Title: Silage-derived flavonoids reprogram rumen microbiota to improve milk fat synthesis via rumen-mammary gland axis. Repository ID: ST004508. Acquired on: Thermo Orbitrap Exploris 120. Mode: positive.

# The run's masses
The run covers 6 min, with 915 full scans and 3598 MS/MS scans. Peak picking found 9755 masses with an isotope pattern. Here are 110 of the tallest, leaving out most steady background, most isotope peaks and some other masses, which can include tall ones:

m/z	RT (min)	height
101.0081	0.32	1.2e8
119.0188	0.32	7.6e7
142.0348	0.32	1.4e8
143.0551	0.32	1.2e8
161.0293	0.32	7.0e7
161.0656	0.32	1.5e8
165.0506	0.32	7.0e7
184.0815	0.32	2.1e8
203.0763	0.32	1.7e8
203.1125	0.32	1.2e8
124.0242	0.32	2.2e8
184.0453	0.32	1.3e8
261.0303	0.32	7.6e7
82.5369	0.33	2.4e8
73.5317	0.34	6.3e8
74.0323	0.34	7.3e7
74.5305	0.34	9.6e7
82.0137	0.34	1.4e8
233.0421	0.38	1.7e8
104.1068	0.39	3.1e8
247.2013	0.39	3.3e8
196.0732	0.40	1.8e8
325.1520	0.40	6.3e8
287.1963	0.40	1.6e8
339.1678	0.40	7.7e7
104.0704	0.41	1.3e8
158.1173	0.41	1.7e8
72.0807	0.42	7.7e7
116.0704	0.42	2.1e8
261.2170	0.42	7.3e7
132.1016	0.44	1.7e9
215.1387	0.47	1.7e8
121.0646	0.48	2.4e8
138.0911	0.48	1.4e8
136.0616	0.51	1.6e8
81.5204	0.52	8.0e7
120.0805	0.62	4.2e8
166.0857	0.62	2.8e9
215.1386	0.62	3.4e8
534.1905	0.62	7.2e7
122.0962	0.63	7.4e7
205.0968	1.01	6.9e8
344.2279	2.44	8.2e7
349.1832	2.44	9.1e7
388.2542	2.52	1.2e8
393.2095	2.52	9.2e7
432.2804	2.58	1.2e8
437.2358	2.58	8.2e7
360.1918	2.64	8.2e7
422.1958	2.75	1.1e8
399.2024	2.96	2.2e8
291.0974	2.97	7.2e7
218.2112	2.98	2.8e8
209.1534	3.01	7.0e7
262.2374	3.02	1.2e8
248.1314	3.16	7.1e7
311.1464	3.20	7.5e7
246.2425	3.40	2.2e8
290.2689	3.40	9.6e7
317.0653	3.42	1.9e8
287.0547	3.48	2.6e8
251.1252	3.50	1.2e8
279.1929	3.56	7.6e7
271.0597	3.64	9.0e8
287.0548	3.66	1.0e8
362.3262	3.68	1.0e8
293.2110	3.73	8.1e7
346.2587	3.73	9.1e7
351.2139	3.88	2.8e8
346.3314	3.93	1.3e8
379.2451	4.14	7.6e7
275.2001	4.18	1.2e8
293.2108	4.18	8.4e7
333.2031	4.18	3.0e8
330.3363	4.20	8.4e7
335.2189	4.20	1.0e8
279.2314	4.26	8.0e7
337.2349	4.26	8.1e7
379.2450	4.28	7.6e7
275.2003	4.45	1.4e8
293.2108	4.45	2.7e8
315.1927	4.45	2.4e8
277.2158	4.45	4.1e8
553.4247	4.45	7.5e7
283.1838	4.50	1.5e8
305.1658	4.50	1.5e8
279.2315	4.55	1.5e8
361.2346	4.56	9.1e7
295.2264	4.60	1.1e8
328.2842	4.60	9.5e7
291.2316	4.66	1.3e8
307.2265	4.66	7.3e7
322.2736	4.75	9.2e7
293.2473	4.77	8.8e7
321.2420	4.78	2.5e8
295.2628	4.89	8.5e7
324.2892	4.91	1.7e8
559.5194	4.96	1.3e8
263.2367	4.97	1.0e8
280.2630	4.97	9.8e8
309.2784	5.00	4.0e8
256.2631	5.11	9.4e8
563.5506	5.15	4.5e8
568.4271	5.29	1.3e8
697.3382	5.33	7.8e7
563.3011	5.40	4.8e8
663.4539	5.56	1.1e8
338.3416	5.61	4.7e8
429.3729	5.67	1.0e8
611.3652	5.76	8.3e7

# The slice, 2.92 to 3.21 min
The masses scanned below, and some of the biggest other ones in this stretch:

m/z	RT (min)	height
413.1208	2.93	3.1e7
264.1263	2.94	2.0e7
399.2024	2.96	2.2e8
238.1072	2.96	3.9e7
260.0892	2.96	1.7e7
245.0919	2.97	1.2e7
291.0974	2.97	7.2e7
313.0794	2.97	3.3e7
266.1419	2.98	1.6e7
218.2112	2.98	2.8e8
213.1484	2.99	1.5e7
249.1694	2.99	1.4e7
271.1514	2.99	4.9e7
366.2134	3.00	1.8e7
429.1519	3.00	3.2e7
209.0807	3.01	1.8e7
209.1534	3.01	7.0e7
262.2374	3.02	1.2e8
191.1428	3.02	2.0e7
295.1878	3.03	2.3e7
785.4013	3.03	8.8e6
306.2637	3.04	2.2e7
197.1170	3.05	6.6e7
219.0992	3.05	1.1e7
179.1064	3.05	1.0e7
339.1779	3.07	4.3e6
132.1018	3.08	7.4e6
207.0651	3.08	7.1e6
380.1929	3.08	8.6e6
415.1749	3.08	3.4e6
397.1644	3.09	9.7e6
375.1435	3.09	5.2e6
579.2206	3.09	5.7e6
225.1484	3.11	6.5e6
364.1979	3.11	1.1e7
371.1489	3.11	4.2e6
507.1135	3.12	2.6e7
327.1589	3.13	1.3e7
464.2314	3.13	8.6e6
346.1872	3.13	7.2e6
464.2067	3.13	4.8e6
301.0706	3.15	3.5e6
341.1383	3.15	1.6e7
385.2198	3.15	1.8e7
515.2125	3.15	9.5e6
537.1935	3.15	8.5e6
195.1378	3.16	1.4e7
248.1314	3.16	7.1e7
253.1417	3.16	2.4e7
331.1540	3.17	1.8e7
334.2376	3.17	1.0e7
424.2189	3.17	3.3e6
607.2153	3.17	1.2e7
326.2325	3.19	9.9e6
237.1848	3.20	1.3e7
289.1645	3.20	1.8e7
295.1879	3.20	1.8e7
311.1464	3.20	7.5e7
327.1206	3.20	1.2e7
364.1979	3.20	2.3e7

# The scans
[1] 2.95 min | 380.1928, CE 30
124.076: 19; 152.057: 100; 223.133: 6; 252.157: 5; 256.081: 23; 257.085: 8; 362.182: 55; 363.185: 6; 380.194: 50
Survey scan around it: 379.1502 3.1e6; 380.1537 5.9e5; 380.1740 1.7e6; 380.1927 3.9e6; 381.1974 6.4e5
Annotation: Tentative composition C17H26N5O5+. Confidence 0.79.
Peak assignments: 380.194 precursor; 362.182 C17H24N5O4+ (loss of H2O); 223.133 C13H19O3+ (loss of C4H7N5O2); 152.057 C5H6N5O+; 124.076 C7H10NO+

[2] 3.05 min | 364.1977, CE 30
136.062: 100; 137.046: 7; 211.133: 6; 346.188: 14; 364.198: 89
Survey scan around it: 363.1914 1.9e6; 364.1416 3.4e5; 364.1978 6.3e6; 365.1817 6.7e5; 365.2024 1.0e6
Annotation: Tentative composition C17H26N5O4+. Confidence 0.66.
Peak assignments: 364.198 precursor; 346.188 C17H24N5O3+ (loss of H2O); 211.133 C12H19O3+ (loss of C5H7N5O); 137.046 C5H5N4O+; 136.062 C5H6N5+

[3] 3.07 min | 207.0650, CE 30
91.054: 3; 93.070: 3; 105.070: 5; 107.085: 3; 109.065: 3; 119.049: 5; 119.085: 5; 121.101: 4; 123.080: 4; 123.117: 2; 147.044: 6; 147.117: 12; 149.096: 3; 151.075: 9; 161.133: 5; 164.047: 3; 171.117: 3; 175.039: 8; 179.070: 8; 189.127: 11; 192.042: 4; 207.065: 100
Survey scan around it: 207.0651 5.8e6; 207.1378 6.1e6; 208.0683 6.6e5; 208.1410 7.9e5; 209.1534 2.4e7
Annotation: Mass differences fit CO to 179.070, CH4O to 175.039, C2H4O2 to 147.044. Small ions: 119.085 C9H11+, 109.065 C7H9O+, 105.070 C8H9+, 93.070 C7H9+, 91.054 C7H7+. Often a marker: 91.054 (benzyl or tropylium); isomers are possible. No confident formula. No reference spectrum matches. The spectrum may be mixed.

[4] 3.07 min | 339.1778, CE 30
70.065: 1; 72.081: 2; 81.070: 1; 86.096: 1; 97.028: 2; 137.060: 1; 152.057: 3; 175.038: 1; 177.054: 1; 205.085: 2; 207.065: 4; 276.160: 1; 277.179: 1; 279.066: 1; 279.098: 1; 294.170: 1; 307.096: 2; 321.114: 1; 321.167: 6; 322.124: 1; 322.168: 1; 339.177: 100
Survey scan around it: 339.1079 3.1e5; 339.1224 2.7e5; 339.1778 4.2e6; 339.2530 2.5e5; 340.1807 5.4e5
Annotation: Mass differences fit H2O to 321.167. Small ions: 97.028 C5H5O2+, 86.096 C5H12N+, 81.070 C6H9+, 72.081 C4H10N+, 70.065 C4H8N+. Often a marker: 86.096 (leucine or isoleucine immonium); isomers are possible. No confident formula. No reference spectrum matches.

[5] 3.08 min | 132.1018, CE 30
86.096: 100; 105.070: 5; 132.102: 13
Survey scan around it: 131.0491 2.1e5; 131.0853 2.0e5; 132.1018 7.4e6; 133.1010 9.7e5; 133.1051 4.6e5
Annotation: C6H14NO2+; most likely C6H13NO2 as [M+H]+. No structure assigned. Confidence 0.99. Class: Carboxylic acids and derivatives.
Structure candidates for C6H13NO2 [M+H]+, most likely first: 2-(propylamino)propanoic acid, CCCNC(C)C(=O)O: 7%; Leucine, CC(C)CC(N)C(=O)O: 7%; other: 86%
Peak assignments: 132.102 precursor; 86.096 C5H12N+ (loss of CH2O2)

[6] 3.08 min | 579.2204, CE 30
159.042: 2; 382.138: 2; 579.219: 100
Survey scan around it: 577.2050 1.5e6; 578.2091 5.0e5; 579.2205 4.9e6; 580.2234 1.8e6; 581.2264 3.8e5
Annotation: C30H36NaO10+; most likely C30H36O10 as [M+Na]+. No structure assigned. This scan alone may not settle the call. Confidence 0.74.
Structure candidates for C30H36O10 [M+Na]+, most likely first: COc1cc(CC2COC(c3ccc(OC(CO)C(O)c4ccc(O)c(OC)c4)c(OC)c3)C2CO)ccc1O: 14%; COc1cc(C(O)C(CO)Oc2ccc(C3Oc4c(OC)cc(CCCO)cc4C3CO)cc2OC)ccc1O: 5%; COc1cc(C(O)C(CO)Oc2ccc(CC3COC(c4ccc(O)c(OC)c4)C3CO)cc2OC)ccc1O: 4%; other: 77%
Peak assignments: 579.219 precursor; 382.138 C20H23NaO6+•; 159.042 C8H8NaO2+

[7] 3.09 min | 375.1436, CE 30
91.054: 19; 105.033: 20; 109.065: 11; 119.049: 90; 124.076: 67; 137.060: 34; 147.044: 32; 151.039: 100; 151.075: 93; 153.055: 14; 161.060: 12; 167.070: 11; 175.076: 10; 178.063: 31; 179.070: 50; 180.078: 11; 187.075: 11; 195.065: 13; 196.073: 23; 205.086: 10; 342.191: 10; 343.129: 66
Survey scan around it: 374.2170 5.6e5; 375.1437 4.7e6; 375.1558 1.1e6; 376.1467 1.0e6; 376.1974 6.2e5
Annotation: C20H23O7+; most likely C20H22O7 as [M+H]+. No structure assigned. Confidence 0.79.
Peak assignments: 205.086 C12H13O3+ (loss of C8H10O4); 196.073 C10H12O4+•; 195.065 C10H11O4+ (loss of C10H12O3); 187.075 C12H11O2+ (loss of C8H12O5); 180.078 C10H12O3+•; 179.070 C10H11O3+ (loss of C10H12O4); 178.063 C10H10O3+•; 175.076 C11H11O2+; 167.070 C9H11O3+; 161.060 C10H9O2+; 153.055 C8H9O3+; 151.075 C9H11O2+; 151.039 C8H7O3+; 147.044 C9H7O2+; 137.060 C8H9O2+; 119.049 C8H7O+; 109.065 C7H9O+; 105.033 C7H5O+; 91.054 C7H7+

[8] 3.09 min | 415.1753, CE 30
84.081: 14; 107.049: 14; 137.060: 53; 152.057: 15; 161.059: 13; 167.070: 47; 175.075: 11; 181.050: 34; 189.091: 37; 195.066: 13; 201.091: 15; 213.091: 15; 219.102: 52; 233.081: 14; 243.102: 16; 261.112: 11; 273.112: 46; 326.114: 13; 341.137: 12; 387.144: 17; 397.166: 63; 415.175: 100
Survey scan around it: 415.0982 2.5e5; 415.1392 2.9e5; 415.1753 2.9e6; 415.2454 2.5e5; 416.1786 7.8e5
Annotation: Mass differences fit H2O to 397.166, C2H4 to 387.144. Small ions: 84.081 C5H10N+. Often a marker: 84.081 (lysine or pipecolate immonium); isomers are possible. No confident formula. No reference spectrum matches.

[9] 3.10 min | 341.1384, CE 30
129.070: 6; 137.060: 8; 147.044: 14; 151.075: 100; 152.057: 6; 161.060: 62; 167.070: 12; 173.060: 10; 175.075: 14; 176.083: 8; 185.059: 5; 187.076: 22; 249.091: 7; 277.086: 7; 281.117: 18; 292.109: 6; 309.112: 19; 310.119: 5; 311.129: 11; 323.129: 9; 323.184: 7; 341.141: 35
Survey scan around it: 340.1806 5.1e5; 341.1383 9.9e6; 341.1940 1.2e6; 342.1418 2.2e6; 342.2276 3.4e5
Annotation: Ion formula C20H21O5+; adduct and structure open. Confidence 0.99.
Structure candidates for C20H20O5 [M+H]+, most likely first: COc1ccc(C2Oc3ccc(C=CC=O)cc3C2CO)cc1OC (in silico): 10%; other: 90%
Peak assignments: 341.141 precursor; 323.129 C20H19O4+ (loss of H2O); 309.112 C19H17O4+ (loss of CH4O); 281.117 C18H17O3+ (loss of C2H4O2); 277.086 C18H13O3+; 249.091 C17H13O2+ (loss of C3H8O3); 187.076 C12H11O2+ (loss of C8H10O3); 185.059 C12H9O2+ (loss of C8H12O3); 175.075 C11H11O2+ (loss of C9H10O3); 173.060 C11H9O2+ (loss of C9H12O3); 167.070 C9H11O3+ (loss of C11H10O2); 161.060 C10H9O2+ (loss of C10H12O3); 151.075 C9H11O2+ (loss of C11H10O3); 147.044 C9H7O2+ (loss of C11H14O3); 137.060 C8H9O2+; 129.070 C10H9+

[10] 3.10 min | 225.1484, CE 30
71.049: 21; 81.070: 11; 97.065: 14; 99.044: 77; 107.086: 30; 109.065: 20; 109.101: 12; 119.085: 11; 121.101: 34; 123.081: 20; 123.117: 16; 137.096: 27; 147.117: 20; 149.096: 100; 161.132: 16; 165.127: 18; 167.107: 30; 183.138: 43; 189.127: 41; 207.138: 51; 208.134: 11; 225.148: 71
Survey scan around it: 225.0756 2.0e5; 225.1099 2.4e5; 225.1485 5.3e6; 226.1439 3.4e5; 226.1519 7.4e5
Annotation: Ion formula C13H21O3+; adduct and structure open. Confidence 1.00.
Peak assignments: 225.148 precursor; 207.138 C13H19O2+ (loss of H2O); 189.127 C13H17O+ (loss of 2 H2O); 183.138 C11H19O2+ (loss of C2H2O); 167.107 C10H15O2+ (loss of C3H6O); 165.127 C11H17O+ (loss of C2H4O2); 161.132 C12H17+ (loss of CH2O2 + H2O); 149.096 C10H13O+ (loss of C3H8O2); 147.117 C11H15+ (loss of C2H6O3); 137.096 C9H13O+ (loss of C4H8O2); 123.117 C9H15+ (loss of C4H6O3); 123.081 C8H11O+ (loss of C5H10O2); 121.101 C9H13+ (loss of C4H8O3); 119.085 C9H11+ (loss of C4H10O3); 109.101 C8H13+ (loss of C5H8O3); 109.065 C7H9O+ (loss of C6H12O2); 107.086 C8H11+ (loss of C5H10O3); 99.044 C5H7O2+ (loss of C8H14O); 97.065 C6H9O+ (loss of C7H12O2); 81.070 C6H9+ (loss of C7H12O3); 71.049 C4H7O+ (loss of C9H14O2)

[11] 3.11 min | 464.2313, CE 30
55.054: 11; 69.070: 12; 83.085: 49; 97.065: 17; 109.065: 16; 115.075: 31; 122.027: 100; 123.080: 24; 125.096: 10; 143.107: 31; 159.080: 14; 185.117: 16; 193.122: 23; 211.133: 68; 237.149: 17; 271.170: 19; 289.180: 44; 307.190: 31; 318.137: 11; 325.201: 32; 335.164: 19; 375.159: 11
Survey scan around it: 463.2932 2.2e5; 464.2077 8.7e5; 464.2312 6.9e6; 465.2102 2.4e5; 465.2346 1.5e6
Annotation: C21H38NO8S+; most likely C21H37NO8S as [M+H]+. No structure assigned. This scan alone may not settle the call. Confidence 0.72.
Peak assignments: 325.201 C18H29O5+ (loss of C3H9NO3S); 318.137 C14H24NO5S+ (loss of C7H14O3); 307.190 C18H27O4+; 289.180 C18H25O3+; 271.170 C18H23O2+; 237.149 C14H21O3+; 211.133 C12H19O3+; 193.122 C12H17O2+; 185.117 C10H17O3+; 159.080 C11H11O+; 143.107 C8H15O2+; 125.096 C8H13O+; 123.080 C8H11O+; 122.027 C3H8NO2S+; 115.075 C6H11O2+; 109.065 C7H9O+; 97.065 C6H9O+; 83.085 C6H11+; 69.070 C5H9+; 55.054 C4H7+

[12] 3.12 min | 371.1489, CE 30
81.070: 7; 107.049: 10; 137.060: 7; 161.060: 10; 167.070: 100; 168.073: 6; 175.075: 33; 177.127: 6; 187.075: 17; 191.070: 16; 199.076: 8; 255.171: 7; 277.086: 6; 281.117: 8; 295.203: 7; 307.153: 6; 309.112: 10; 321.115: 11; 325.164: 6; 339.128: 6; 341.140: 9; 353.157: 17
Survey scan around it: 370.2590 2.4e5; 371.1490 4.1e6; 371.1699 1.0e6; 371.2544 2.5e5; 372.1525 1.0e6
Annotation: Tentative composition C21H23O6+. Confidence 0.81.
Structure candidates for C21H24O7 [M+H-H2O]+, most likely first: Simulanol, COc1cc(C2Oc3c(OC)cc(C=CCO)cc3C2CO)cc(OC)c1O: 11%; other: 89%
Peak assignments: 309.112 C19H17O4+ (loss of C2H6O2); 281.117 C18H17O3+ (loss of C3H6O3); 277.086 C18H13O3+; 199.076 C13H11O2+ (loss of C8H12O4); 191.070 C11H11O3+ (loss of C10H12O3); 187.075 C12H11O2+ (loss of C9H12O4); 177.127 C12H17O+ (loss of C9H6O5); 175.075 C11H11O2+ (loss of C10H12O4); 167.070 C9H11O3+; 161.060 C10H9O2+; 137.060 C8H9O2+; 107.049 C7H7O+; 81.070 C6H9+

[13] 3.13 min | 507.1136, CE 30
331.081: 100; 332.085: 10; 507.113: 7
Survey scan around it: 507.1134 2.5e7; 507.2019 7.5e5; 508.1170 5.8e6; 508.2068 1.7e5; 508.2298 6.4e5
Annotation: C23H23O13+; most likely C23H22O13 as [M+H]+. No structure assigned. Confidence 0.94.
Structure candidates for C23H22O13 [M+H]+, most likely first: 7-GlcA tricin, COc1cc(-c2cc(=O)c3c(O)cc(OC4OC(C(=O)O)C(O)C(O)C4O)cc3o2)cc(OC)c1O: 13%; other: 87%
Peak assignments: 507.113 precursor; 331.081 C17H15O7+ (loss of C6H8O6)

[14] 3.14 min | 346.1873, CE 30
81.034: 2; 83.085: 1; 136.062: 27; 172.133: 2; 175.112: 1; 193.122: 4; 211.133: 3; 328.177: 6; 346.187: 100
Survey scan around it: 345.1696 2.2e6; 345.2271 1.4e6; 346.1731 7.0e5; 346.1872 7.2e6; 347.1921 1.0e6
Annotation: Elutes with scan 2, which has this ion among its fragments, so it may be a piece formed before the scan. From this scan alone: Mass differences fit H2O to 328.177. Ranked ion formulas (unconfirmed): C17H24N5O3+, score 0.72. If right, neutral C17H23N5O3, [M+H]+. If C17H24N5O3+: peaks explained: 328.177 C17H22N5O2+, 211.133 C12H19O3+, 193.122 C12H17O2+, 175.112 C12H15O+, 172.133 C9H18NO2+, 136.062 C5H6N5+, 83.085 C6H11+, 81.034 C5H5O+. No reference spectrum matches.

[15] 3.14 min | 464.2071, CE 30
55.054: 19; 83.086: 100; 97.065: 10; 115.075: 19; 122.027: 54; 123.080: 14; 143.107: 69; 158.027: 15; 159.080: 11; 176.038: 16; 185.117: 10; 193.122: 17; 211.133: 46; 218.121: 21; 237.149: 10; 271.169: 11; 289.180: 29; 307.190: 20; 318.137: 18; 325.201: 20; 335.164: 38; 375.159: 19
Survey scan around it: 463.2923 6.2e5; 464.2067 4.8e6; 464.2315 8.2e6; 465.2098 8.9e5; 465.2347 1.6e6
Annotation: Mass differences fit C5H7NO3 to 335.164. Small ions: 143.107 C8H15O2+, 123.080 C8H11O+, 115.075 C6H11O2+, 97.065 C6H9O+, 83.086 C6H11+, 55.054 C4H7+. Ranked ion formulas (unconfirmed): C19H34N3O8S+, score 0.40. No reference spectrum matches. The spectrum may be mixed.

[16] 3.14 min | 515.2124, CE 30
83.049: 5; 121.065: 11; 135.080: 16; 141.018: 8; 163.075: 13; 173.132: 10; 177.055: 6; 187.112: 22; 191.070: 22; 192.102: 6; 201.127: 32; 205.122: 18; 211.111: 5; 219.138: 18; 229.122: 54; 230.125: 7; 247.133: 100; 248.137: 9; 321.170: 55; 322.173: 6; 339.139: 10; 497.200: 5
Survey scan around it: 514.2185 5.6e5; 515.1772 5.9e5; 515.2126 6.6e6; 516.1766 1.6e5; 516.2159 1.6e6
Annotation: C24H35O12+; most likely C24H34O12 as [M+H]+. No structure assigned. Confidence 0.71.
Structure candidates for C24H34O12 [M+H]+, most likely first: CC(C=CC1(O)C(C)=CC(=O)CC1(C)C)=CC(=O)OCC(O)COC1OC(C(=O)O)C(O)C(O)C1O (in silico): 7%; CC(C=CC1(O)C(C)=CC(=O)CC1(C)C)=CC(=O)OCC(CO)OC1OC(C(=O)O)C(O)C(O)C1O (in silico): 3%; other: 90%
Peak assignments: 497.200 C24H33O11+ (loss of H2O); 321.170 C18H25O5+ (loss of C6H10O7); 247.133 C15H19O3+; 229.122 C15H17O2+; 219.138 C14H19O2+; 211.111 C15H15O+; 205.122 C13H17O2+; 201.127 C14H17O+; 191.070 C11H11O3+; 187.112 C13H15O+; 177.055 C10H9O3+; 173.132 C13H17+; 163.075 C10H11O2+; 141.018 C6H5O4+; 135.080 C9H11O+; 121.065 C8H9O+; 83.049 C5H7O+

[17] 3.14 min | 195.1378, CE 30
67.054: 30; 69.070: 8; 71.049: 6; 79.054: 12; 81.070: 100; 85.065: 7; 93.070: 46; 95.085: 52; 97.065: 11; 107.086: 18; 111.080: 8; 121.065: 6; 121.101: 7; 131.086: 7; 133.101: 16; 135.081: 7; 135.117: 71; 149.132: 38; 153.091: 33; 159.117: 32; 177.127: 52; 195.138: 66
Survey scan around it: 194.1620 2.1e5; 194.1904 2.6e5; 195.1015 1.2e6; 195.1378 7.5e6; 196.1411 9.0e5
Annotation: Ion formula C12H19O2+; adduct and structure open. Confidence 1.00. Class: Lactones.
Peak assignments: 195.138 precursor; 177.127 C12H17O+ (loss of H2O); 159.117 C12H15+ (loss of 2 H2O); 153.091 C9H13O2+ (loss of C3H6); 149.132 C11H17+ (loss of CH2O2); 135.117 C10H15+ (loss of C2H4O2); 135.081 C9H11O+ (loss of C3H8O); 133.101 C10H13+ (loss of C2H6O2); 131.086 C10H11+; 121.101 C9H13+ (loss of C3H6O2); 121.065 C8H9O+ (loss of C4H10O); 111.080 C7H11O+ (loss of C5H8O); 107.086 C8H11+ (loss of C4H8O2); 97.065 C6H9O+ (loss of C6H10O); 95.085 C7H11+ (loss of C5H8O2); 93.070 C7H9+ (loss of C5H10O2); 85.065 C5H9O+ (loss of C7H10O); 81.070 C6H9+ (loss of C6H10O2); 79.054 C6H7+ (loss of C6H12O2); 71.049 C4H7O+ (loss of C8H12O); 69.070 C5H9+ (loss of C7H10O2); 67.054 C5H7+ (loss of C7H12O2)

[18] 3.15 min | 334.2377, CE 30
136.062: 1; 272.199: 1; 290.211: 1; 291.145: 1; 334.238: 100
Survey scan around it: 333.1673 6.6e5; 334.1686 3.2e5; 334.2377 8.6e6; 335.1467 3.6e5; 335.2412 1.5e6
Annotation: Tentative composition C20H32NO3+. This ion alone may not settle the call.

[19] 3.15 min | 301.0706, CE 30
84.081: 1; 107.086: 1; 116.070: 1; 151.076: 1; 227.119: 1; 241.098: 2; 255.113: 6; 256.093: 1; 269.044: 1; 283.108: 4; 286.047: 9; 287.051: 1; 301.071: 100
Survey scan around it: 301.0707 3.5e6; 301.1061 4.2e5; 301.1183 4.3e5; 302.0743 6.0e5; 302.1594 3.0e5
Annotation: Ion formula C16H13O6+; adduct and structure open. Possibly formed in the source.

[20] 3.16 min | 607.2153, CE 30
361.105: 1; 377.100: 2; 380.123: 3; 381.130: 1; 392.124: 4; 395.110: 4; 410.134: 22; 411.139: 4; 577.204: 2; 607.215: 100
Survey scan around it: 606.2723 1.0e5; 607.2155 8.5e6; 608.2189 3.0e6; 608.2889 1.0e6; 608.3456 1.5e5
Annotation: C31H36NaO11+; most likely C31H36O11 as [M+Na]+. No structure assigned. Confidence 0.97. Class: 2-arylbenzofuran flavonoids.
Structure candidates for C31H36O11 [M+Na]+, most likely first: buddlenol B, COc1cc(C(O)C(CO)Oc2c(OC)cc(C3Oc4c(OC)cc(C=CCO)cc4C3CO)cc2OC)ccc1O: 47%; other: 53%
Peak assignments: 607.215 precursor; 577.204 C30H34NaO10+ (loss of CH2O); 410.134 C21H23NaO7+•; 395.110 C20H20NaO7+; 392.124 C21H21NaO6+•; 381.130 C20H22NaO6+; 380.123 C20H21NaO6+•; 377.100 C20H18NaO6+; 361.105 C20H18NaO5+

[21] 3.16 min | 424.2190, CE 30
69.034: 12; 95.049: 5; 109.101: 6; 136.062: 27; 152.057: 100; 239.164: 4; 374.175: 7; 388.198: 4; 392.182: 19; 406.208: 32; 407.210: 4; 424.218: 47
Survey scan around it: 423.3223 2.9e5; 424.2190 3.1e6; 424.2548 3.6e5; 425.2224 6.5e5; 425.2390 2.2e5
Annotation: Tentative composition C19H30N5O6+. Confidence 0.69.
Peak assignments: 424.218 precursor; 406.208 C19H28N5O5+ (loss of H2O); 388.198 C19H26N5O4+ (loss of 2 H2O); 239.164 C14H23O3+ (loss of C5H7N5O3); 152.057 C5H6N5O+; 136.062 C5H6N5+; 109.101 C8H13+; 95.049 C6H7O+; 69.034 C4H5O+

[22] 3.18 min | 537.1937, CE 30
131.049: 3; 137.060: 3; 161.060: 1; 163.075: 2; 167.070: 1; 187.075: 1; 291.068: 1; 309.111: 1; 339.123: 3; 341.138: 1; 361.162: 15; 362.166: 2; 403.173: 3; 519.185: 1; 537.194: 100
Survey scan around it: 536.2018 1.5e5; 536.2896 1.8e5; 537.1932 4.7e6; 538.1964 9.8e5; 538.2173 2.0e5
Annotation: Appears at about the same time as scan 16, and the two masses fit one molecule, C24H34O12, as [M+H]+ there and [M+Na]+ here. That would make the ion C24H34NaO12+.
Peak assignments: 537.194 precursor; 519.185 C24H32NaO11+ (loss of H2O); 403.173 C20H28NaO7+ (loss of C4H6O5); 361.162 C18H26NaO6+ (loss of C6H8O6); 291.068 C9H16NaO9+; 187.075 C12H11O2+; 167.070 C9H11O3+; 163.075 C10H11O2+; 161.060 C10H9O2+; 137.060 C8H9O2+; 131.049 C9H7O+

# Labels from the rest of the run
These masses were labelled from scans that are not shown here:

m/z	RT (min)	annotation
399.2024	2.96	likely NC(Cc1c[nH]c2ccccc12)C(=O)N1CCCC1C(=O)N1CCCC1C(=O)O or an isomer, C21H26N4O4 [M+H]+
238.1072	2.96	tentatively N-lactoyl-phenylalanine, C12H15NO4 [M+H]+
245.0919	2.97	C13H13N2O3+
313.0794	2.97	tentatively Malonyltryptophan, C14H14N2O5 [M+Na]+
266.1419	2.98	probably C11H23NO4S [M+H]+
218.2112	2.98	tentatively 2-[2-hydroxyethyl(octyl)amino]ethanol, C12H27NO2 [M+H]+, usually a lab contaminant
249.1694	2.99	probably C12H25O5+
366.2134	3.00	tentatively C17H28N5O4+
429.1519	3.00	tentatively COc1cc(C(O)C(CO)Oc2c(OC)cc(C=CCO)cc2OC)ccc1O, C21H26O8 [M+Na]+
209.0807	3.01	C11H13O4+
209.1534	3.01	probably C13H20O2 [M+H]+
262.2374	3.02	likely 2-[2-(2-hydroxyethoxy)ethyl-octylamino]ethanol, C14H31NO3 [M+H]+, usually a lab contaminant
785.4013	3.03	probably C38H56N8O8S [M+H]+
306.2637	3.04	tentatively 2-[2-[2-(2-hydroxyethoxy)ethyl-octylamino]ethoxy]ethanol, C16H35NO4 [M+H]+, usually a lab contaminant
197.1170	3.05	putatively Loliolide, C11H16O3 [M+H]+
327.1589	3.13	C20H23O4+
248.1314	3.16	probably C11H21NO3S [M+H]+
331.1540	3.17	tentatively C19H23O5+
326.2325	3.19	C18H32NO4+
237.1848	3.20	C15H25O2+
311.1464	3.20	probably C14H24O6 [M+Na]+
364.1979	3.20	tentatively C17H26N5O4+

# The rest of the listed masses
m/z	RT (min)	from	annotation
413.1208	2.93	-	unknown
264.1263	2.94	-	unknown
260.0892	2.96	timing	probably [M+Na]+ of the molecule that gives 238.1072 (tentatively N-lactoyl-phenylalanine)
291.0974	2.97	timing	probably [M+H]+ of the molecule that gives 313.0794 (tentatively Malonyltryptophan)
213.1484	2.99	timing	probably [M+H-2H2O]+ of the molecule that gives 249.1694 (C12H24O5)
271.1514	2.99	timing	probably [M+Na]+ of the molecule that gives 249.1694 (C12H24O5)
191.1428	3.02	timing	probably [M+H-H2O]+ of the molecule that gives 209.1534 (C13H20O2)
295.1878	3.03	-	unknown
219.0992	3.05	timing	probably [M+Na]+ of the molecule that gives 197.1170 (putatively Loliolide)
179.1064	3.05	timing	probably [M+H-H2O]+ of the molecule that gives 197.1170 (putatively Loliolide)
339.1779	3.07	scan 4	unknown
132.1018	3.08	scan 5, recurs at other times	probably C6H13NO2 [M+H]+ (perhaps background, or a peak's tail)
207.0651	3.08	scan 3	unknown
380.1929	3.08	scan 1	tentatively C17H26N5O5+
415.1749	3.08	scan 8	unknown
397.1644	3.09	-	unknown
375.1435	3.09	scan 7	probably C20H22O7 [M+H]+
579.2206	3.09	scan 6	probably C30H36O10 [M+Na]+
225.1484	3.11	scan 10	C13H21O3+
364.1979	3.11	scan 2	tentatively C17H26N5O4+
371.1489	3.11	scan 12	tentatively C21H23O6+
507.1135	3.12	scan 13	probably C23H22O13 [M+H]+
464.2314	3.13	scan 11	probably C21H37NO8S [M+H]+
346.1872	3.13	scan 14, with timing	probably an in-source fragment of the molecule that gives 364.1979 (tentatively C17H26N5O4+)
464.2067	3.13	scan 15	unknown
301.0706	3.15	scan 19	probably C16H13O6+
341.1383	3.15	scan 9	C20H21O5+
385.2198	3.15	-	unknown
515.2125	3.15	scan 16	probably C24H34O12 [M+H]+
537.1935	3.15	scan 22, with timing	probably [M+Na]+ of the molecule that gives 515.2125 (C24H34O12)
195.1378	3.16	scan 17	C12H19O2+
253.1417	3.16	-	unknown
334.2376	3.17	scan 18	tentatively C20H32NO3+
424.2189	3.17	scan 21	tentatively C19H30N5O6+
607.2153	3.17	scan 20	probably C31H36O11 [M+Na]+
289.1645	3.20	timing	probably [M+H]+ of the molecule that gives 311.1464 (C14H24O6)
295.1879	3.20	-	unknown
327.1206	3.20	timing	probably [M+K]+ of the molecule that gives 311.1464 (C14H24O6)

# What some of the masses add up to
- At 2.96 min, 2 masses probably come from one molecule, tentatively N-lactoyl-phenylalanine (C12H15NO4): 238.1072 [M+H]+ and 260.0892 [M+Na]+.
- At 2.97 min, 2 masses probably come from one molecule, tentatively Malonyltryptophan (C14H14N2O5): 313.0794 [M+Na]+ and 291.0974 [M+H]+.
- At 2.99 min, 3 masses probably come from one molecule, C12H24O5: 249.1694 [M+H]+, 271.1514 [M+Na]+ and 213.1484 [M+H-2H2O]+.
- At 3.01 min, 2 masses probably come from one molecule, C13H20O2: 209.1534 [M+H]+ and 191.1428 [M+H-H2O]+.
- At 3.05 min, 3 masses probably come from one molecule, putatively Loliolide (C11H16O3): 197.1170 [M+H]+, 219.0992 [M+Na]+ and 179.1064 [M+H-H2O]+.
- At 3.15 min, 2 masses probably come from one molecule, C24H34O12: 515.2125 [M+H]+ and 537.1935 [M+Na]+.
- At 3.20 min, 3 masses probably come from one molecule, C14H24O6: 311.1464 [M+Na]+, 289.1645 [M+H]+ and 327.1206 [M+K]+.